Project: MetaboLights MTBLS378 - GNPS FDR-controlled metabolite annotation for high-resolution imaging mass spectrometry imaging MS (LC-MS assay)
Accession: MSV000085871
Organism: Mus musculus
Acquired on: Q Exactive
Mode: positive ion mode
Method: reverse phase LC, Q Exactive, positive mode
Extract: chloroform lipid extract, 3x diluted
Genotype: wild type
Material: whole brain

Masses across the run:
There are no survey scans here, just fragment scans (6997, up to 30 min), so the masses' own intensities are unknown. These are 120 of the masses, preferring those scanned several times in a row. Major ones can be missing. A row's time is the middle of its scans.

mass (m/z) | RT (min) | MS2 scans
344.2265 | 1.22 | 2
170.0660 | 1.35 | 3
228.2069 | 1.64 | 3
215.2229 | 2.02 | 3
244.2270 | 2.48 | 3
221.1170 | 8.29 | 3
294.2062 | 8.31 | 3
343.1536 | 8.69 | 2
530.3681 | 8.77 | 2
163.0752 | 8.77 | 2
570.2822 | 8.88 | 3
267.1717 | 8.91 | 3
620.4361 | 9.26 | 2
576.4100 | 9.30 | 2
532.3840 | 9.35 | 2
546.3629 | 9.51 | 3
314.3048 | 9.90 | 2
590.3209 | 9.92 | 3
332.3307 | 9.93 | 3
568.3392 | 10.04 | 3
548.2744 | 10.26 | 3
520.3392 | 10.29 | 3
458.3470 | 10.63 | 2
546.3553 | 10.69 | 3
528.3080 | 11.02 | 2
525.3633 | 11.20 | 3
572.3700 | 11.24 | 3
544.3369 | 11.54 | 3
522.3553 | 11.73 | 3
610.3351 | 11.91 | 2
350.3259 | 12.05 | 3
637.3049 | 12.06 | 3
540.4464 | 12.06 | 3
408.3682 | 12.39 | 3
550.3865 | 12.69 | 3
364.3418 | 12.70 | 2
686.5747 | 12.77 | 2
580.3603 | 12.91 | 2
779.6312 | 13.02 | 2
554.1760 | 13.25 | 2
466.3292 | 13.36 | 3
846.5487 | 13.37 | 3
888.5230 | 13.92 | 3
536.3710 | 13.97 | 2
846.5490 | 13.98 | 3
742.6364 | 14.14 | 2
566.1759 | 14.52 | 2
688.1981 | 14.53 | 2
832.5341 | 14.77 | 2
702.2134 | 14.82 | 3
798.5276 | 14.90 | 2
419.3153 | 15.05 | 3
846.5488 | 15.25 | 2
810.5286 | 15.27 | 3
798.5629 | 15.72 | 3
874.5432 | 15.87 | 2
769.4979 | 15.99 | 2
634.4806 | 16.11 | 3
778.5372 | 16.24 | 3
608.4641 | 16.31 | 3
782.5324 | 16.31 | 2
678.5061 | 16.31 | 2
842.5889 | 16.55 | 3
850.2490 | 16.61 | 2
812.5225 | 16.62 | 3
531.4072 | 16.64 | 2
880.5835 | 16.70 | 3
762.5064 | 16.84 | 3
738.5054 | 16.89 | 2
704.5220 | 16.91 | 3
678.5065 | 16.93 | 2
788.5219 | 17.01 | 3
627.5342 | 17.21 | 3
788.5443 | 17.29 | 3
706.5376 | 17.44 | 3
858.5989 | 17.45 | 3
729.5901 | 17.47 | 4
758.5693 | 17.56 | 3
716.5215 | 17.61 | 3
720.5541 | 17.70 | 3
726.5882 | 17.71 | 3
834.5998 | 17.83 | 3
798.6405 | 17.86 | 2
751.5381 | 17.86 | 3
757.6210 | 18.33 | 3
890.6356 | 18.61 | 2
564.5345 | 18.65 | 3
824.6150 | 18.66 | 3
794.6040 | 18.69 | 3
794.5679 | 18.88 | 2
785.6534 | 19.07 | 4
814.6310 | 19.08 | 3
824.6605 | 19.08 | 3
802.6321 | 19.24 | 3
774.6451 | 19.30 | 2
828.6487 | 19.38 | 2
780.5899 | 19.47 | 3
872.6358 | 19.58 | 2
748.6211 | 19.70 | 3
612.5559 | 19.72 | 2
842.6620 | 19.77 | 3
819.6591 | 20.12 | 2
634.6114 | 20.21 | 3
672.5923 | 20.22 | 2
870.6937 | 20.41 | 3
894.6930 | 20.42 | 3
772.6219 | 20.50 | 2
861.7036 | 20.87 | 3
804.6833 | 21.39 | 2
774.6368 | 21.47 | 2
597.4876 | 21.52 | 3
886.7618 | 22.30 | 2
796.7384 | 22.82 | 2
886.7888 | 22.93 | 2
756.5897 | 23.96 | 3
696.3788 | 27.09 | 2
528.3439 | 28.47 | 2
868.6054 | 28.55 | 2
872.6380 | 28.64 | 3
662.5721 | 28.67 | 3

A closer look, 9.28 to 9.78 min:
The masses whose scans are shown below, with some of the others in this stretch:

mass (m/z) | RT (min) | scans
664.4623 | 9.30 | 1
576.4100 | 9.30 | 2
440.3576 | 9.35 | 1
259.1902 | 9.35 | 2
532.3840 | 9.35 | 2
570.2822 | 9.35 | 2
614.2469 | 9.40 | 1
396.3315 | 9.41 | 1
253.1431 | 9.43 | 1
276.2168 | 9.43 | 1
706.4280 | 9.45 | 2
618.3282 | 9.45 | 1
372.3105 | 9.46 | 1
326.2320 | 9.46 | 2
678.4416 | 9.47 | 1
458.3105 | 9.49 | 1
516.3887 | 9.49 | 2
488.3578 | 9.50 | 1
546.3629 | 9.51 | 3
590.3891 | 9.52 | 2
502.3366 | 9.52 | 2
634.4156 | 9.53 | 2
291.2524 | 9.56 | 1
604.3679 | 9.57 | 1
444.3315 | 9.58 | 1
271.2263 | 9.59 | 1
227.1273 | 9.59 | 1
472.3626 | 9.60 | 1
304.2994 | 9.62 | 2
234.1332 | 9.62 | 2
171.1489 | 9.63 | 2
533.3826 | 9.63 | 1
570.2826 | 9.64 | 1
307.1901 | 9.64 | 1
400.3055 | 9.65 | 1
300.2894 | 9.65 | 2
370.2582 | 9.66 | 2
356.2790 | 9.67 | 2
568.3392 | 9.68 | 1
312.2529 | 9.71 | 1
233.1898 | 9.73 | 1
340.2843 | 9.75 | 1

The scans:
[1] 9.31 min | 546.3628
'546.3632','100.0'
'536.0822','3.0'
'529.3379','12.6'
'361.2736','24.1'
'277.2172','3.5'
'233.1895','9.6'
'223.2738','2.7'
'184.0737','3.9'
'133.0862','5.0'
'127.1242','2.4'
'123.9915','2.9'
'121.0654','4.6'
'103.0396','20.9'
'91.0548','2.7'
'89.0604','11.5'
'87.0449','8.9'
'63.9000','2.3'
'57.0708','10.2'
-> Neutral losses: NH3 to 529.3379. Likely formula C28H48O9 ([M+NH4]+, ion C28H52NO9+). This scan alone may not settle the call. (p = 0.77).
Ranked candidates for C28H48O9 [M+NH4]+:
- CC(C)(C)CC(C)(C)c1ccc(OCCOCCOCCOCCOCCOCCOCC(=O)O)cc1 (in silico) 0.13
- CCCCCCCCc1ccc(OCCOCCOCCOCCOCCOCCOCC(=O)O)cc1 0.08
- not listed 0.79

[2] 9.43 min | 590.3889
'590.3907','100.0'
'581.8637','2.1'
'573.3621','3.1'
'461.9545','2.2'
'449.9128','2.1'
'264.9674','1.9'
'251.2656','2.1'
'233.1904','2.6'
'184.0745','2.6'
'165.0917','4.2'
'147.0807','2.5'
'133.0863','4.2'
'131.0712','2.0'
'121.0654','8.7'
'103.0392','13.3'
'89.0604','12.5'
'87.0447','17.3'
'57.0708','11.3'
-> Assigned ions: 103.0392 C4H7O3+, 89.0604 C4H9O2+, 87.0447 C4H7O2+, 57.0708 C4H9+. Likely formula C30H52O10 ([M+NH4]+, ion C30H56NO10+). (p = 0.91).
Ranked candidates for C30H52O10 [M+NH4]+:
- CC(C)(C)CC(C)(C)c1ccc(OCCOCCOCCOCCOCCOCCOCCOCC(=O)O)cc1 (in silico) 0.19
- CCCCCCCCc1ccc(OCCOCCOCCOCCOCCOCCOCCOCC(=O)O)cc1 0.08
- not listed 0.73

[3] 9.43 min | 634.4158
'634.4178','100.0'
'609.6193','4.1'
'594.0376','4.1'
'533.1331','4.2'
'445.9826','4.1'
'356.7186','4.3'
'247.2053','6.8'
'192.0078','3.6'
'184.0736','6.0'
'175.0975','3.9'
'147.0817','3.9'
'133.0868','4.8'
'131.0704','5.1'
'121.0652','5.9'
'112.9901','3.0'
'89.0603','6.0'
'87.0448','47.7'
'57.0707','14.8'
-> Low-mass fragments fit 133.0868 C6H13O3+, 121.0652 C8H9O+, 89.0603 C4H9O2+, 87.0448 C4H7O2+, 57.0707 C4H9+.

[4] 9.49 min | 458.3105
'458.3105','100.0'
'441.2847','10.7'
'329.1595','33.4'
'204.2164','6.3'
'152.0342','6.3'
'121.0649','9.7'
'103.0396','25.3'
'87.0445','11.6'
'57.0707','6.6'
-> Assigned ions: 329.1595 C16H25O7+, 103.0396 C4H7O3+. Tentative composition C24H44NO7+. (p = 0.63).
Ranked candidates for C24H40O7 [M+NH4]+:
- CCCCCC(C)(C)c1ccc(OCCOCCOCCOCCOCC(=O)O)cc1 0.34
- CCCCCCCCc1ccc(OCCOCCOCCOCCOCC(=O)O)cc1 0.04
- not listed 0.62

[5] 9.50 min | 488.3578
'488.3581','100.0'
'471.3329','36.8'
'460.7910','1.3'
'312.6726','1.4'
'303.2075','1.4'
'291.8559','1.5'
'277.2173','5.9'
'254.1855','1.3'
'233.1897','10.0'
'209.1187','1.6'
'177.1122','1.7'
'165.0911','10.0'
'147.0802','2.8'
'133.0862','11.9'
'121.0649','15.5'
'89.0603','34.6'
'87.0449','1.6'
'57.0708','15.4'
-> Neutral losses: NH3 to 471.3329. [M+NH4]+ of C26H46O7, probably CC(C)(C)CC(C)(C)c1ccc(OCCOCCOCCOCCOCCOCCO)cc1. (p = 0.76). Class: Benzene and substituted derivatives.
Ranked candidates for C26H46O7 [M+NH4]+:
- CC(C)(C)CC(C)(C)c1ccc(OCCOCCOCCOCCOCCOCCO)cc1 0.76
- not listed 0.24

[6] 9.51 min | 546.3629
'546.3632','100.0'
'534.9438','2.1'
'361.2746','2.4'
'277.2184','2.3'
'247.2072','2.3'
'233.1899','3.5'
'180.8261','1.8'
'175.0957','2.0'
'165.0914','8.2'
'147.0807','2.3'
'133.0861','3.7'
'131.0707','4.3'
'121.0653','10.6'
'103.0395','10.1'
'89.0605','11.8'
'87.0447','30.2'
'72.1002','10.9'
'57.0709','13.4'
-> Likely formula C28H48O9 ([M+NH4]+, ion C28H52NO9+). (p = 0.88).
Ranked candidates for C28H48O9 [M+NH4]+:
- CC(C)(C)CC(C)(C)c1ccc(OCCOCCOCCOCCOCCOCCOCC(=O)O)cc1 (in silico) 0.18
- CCCCCCCCc1ccc(OCCOCCOCCOCCOCCOCCOCC(=O)O)cc1 0.11
- not listed 0.71

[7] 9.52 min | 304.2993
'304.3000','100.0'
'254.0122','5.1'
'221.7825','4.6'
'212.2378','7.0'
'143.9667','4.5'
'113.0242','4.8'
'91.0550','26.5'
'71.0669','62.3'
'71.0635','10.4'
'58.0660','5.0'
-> Peaks explained: 212.2378 C14H30N+, 91.0550 C7H7+. Ion formula C21H38N+; adduct and structure open.

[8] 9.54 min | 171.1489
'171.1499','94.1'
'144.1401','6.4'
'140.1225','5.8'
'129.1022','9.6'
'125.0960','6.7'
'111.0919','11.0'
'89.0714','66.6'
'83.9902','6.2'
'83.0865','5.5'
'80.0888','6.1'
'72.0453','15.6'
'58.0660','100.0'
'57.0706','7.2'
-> Ion formula C9H19N2O+; adduct and structure open. (p = 1.00)

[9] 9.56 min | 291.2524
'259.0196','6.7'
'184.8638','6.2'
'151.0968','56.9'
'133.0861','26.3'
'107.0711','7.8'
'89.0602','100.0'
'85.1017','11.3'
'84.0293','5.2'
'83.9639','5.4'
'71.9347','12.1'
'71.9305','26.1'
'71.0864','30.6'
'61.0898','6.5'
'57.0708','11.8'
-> Tentatively 2-[2-(2-decoxyethoxy)ethoxy]ethanol, CCCCCCCCCCOCCOCCOCCO or a related isomer (C16H34O4, [M+H]+). (p = 0.66)

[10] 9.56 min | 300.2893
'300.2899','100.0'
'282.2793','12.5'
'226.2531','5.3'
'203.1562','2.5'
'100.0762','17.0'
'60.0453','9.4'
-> Neutral losses: H2O to 282.2793. Tentatively the lipid SPB 18:1;O2 (C18H37NO2, [M+H]+). (p = 0.52)

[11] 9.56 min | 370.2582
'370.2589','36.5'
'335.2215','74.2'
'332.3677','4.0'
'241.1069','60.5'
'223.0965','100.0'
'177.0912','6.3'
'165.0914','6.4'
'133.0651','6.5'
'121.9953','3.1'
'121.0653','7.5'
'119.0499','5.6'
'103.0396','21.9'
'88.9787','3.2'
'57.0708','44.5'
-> Neutral losses: H2O + NH3 to 335.2215. Tentative composition C20H36NO5+.

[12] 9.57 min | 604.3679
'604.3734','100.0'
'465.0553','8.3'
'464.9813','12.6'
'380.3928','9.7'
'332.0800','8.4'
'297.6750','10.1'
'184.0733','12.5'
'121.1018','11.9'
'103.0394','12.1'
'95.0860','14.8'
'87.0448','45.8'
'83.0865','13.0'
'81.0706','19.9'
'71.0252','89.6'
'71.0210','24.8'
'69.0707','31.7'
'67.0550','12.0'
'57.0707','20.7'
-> Low-mass fragments fit 95.0860 C7H11+, 87.0448 C4H7O2+, 81.0706 C6H9+, 69.0707 C5H9+, 57.0707 C4H9+.

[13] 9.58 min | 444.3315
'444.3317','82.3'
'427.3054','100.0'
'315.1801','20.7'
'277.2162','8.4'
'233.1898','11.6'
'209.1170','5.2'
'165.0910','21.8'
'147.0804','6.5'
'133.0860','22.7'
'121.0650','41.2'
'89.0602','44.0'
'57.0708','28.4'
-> [M+NH4]+ of C24H42O6, probably CC(C)(C)CC(C)(C)c1ccc(OCCOCCOCCOCCOCCO)cc1. (p = 0.76). Class: Benzene and substituted derivatives.
Ranked candidates for C24H42O6 [M+NH4]+:
- CC(C)(C)CC(C)(C)c1ccc(OCCOCCOCCOCCOCCO)cc1 0.76
- not listed 0.24

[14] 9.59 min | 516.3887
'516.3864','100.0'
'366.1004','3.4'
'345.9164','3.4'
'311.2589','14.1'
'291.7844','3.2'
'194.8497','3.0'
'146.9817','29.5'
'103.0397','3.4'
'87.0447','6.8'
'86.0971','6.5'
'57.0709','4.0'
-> Low-mass fragments fit 103.0397 C4H7O3+, 87.0447 C4H7O2+, 86.0971 C5H12N+.

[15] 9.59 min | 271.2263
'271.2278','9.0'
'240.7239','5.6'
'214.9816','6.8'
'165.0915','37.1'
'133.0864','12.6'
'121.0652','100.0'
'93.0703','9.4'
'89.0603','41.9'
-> Tentative composition C16H31O3+. (p = 0.74)

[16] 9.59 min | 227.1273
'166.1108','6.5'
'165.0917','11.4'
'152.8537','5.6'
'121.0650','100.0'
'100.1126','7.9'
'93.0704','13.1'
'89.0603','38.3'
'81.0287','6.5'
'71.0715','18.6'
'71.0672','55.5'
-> Tentatively 2-[2-(2-phenoxyethoxy)ethoxy]ethanol, OCCOCCOCCOc1ccccc1 or a related isomer (C12H18O4, [M+H]+). (p = 0.51).
Ranked candidates for C12H18O4 [M+H]+:
- 2-[2-(2-phenoxyethoxy)ethoxy]ethanol, OCCOCCOCCOc1ccccc1 0.31
- not listed 0.69

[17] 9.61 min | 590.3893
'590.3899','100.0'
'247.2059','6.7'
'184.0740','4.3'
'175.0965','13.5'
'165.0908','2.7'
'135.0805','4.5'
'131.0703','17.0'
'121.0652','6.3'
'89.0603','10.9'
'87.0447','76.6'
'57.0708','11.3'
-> Likely formula C30H52O10 ([M+NH4]+, ion C30H56NO10+). This scan alone may not settle the call. (p = 0.77).
Ranked candidates for C30H52O10 [M+NH4]+:
- CC(C)(C)CC(C)(C)c1ccc(OCCOCCOCCOCCOCCOCCOCCOCC(=O)O)cc1 (in silico) 0.14
- CCCCCCCCc1ccc(OCCOCCOCCOCCOCCOCCOCCOCC(=O)O)cc1 0.06
- not listed 0.80

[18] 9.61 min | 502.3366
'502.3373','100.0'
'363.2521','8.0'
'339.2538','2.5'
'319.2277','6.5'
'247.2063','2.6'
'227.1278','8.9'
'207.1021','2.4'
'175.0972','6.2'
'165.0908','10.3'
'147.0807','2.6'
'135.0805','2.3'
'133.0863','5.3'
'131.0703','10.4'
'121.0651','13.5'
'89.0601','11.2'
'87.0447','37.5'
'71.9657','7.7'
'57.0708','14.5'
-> Low-mass fragments fit 133.0863 C6H13O3+, 121.0651 C8H9O+, 89.0601 C4H9O2+, 87.0447 C4H7O2+.

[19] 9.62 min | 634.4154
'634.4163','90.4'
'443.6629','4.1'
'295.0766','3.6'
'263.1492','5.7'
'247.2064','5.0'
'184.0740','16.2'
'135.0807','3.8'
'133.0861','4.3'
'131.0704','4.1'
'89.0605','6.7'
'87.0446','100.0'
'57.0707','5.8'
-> Low-mass fragments fit 89.0605 C4H9O2+, 87.0446 C4H7O2+, 57.0707 C4H9+. Formula candidates: C32H60NO11+, score 0.75.

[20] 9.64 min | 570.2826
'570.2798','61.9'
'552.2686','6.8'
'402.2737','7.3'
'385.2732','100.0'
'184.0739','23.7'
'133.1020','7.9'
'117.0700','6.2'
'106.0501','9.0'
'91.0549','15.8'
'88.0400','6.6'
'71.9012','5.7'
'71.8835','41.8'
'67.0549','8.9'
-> Low-mass fragments fit 133.1020 C10H13+, 106.0501 C3H8NO3+, 91.0549 C7H7+, 88.0400 C3H6NO2+, 67.0549 C5H7+.

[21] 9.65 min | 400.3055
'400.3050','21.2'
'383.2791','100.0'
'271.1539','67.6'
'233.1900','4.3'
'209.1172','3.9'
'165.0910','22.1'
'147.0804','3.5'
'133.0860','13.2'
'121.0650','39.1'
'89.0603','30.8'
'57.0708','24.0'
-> [M+NH4]+ of C22H38O5; best candidate, uncertain: Triton X-45(n=4), CC(C)(C)CC(C)(C)c1ccc(OCCOCCOCCOCCO)cc1. (p = 0.69). Class: Benzene and substituted derivatives.
Ranked candidates for C22H38O5 [M+NH4]+:
- Triton X-45(n=4), CC(C)(C)CC(C)(C)c1ccc(OCCOCCOCCOCCO)cc1 0.69
- CCCCCC(C)(C)c1ccc(OCCOCCOCCOCCO)cc1 0.03
- not listed 0.28

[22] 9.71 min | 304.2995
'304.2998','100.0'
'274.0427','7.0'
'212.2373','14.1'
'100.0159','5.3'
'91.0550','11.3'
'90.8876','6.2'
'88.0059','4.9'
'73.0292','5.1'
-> Fragment formulas: 212.2373 C14H30N+, 91.0550 C7H7+. Tentatively Benzododecinium, CCCCCCCCCCCC[N+](C)(C)Cc1ccccc1 or a related isomer (C21H38N, [M]+).

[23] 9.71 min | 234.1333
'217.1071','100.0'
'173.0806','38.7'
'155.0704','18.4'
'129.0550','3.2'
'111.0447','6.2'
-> Ion formula C10H20NO5+; adduct and structure open. (p = 1.00)

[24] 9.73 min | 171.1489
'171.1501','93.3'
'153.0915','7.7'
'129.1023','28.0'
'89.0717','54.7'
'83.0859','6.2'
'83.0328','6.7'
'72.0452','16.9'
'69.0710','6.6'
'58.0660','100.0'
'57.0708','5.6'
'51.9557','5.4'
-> Fragments: 89.0717 C3H9N2O+, 58.0660 C3H8N+. Ion formula C9H19N2O+; adduct and structure open. (p = 1.00)

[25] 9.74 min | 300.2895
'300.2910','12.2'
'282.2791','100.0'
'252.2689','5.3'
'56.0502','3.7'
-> Neutral losses: H2O to 282.2791. Assigned product ions: 282.2791 C18H36NO+, 252.2689 C17H34N+. Tentatively the lipid SPB 18:1;O2 (C18H37NO2, [M+H]+). (p = 0.54)

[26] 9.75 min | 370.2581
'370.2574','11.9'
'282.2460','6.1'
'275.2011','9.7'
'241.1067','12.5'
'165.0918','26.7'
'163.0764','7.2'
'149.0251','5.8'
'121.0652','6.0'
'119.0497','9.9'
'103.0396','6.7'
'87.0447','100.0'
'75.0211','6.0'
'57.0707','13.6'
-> Likely formula C20H32O5 ([M+NH4]+, ion C20H36NO5+). (p = 0.94)

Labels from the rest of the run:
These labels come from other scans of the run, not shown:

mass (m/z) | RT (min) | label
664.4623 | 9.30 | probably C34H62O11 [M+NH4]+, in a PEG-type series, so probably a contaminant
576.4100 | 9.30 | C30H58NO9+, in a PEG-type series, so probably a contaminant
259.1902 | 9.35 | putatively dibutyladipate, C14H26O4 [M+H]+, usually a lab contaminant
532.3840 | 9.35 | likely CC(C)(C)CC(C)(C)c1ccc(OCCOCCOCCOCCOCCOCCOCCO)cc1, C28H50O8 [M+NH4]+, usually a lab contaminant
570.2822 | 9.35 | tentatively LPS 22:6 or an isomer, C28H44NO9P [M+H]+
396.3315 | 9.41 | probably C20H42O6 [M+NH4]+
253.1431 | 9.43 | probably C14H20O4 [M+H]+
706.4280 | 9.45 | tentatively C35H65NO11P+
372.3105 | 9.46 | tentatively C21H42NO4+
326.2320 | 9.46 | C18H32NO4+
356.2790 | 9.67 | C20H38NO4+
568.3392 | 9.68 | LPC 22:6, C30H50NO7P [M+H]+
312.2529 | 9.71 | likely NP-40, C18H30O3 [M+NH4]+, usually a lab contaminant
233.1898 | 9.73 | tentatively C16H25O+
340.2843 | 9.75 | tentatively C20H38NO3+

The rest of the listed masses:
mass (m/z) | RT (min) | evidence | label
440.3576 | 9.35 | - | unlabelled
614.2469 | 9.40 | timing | probably [M+2Na-H]+ of the molecule that gives 570.2822 (tentatively LPS 22:6 or an isomer)
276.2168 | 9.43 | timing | probably [M+NH4]+ of the molecule that gives 259.1902 (putatively dibutyladipate), usually a lab contaminant
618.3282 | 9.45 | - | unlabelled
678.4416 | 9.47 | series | probably a PEG-type polymer or detergent, one of a series 44.026 Da apart in neutral mass
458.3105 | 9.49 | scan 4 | tentatively C24H44NO7+, in a PEG-type series, so probably a contaminant
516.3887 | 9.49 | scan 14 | unlabelled
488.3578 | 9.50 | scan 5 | likely CC(C)(C)CC(C)(C)c1ccc(OCCOCCOCCOCCOCCOCCO)cc1, C26H46O7 [M+NH4]+, usually a lab contaminant
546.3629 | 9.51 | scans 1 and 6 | probably C28H48O9 [M+NH4]+, in a PEG-type series, so probably a contaminant
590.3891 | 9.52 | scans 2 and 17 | probably C30H52O10 [M+NH4]+, in a PEG-type series, so probably a contaminant
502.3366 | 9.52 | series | probably a PEG-type polymer or detergent, one of a series 44.026 Da apart in neutral mass
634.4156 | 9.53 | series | probably a PEG-type polymer or detergent, one of a series 44.026 Da apart in neutral mass
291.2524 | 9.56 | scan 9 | tentatively 2-[2-(2-decoxyethoxy)ethoxy]ethanol or an isomer, C16H34O4 [M+H]+, usually a lab contaminant
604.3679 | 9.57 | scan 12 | unlabelled
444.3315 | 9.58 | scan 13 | likely CC(C)(C)CC(C)(C)c1ccc(OCCOCCOCCOCCOCCO)cc1, C24H42O6 [M+NH4]+, usually a lab contaminant
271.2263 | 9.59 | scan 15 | tentatively C16H31O3+
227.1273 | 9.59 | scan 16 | tentatively 2-[2-(2-phenoxyethoxy)ethoxy]ethanol or an isomer, C12H18O4 [M+H]+, usually a lab contaminant
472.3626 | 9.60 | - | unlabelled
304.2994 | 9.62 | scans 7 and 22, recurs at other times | tentatively Benzododecinium or an isomer, C21H38N [M]+, usually a lab contaminant (perhaps background, or a peak's tail)
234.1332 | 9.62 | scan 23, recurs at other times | C10H20NO5+ (perhaps background, or a peak's tail)
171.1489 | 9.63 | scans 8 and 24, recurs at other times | C9H19N2O+ (perhaps background, or a peak's tail)
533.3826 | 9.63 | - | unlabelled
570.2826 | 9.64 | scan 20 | unlabelled
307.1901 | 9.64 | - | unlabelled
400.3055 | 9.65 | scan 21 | tentatively Triton X-45(n=4), C22H38O5 [M+NH4]+, usually a lab contaminant
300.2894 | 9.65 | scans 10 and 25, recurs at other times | tentatively SPB 18:1;O2, C18H37NO2 [M+H]+ (perhaps background, or a peak's tail)
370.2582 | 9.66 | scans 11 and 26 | probably C20H32O5 [M+NH4]+

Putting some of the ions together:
- At 9.35 min, 2 masses probably come from one molecule, putatively dibutyladipate (C14H26O4), usually a lab contaminant: 259.1902 [M+H]+ and 276.2168 [M+NH4]+.
- At 9.35 min, 2 masses probably come from one molecule, tentatively LPS 22:6 or an isomer (C28H44NO9P): 570.2822 [M+H]+ and 614.2469 [M+2Na-H]+.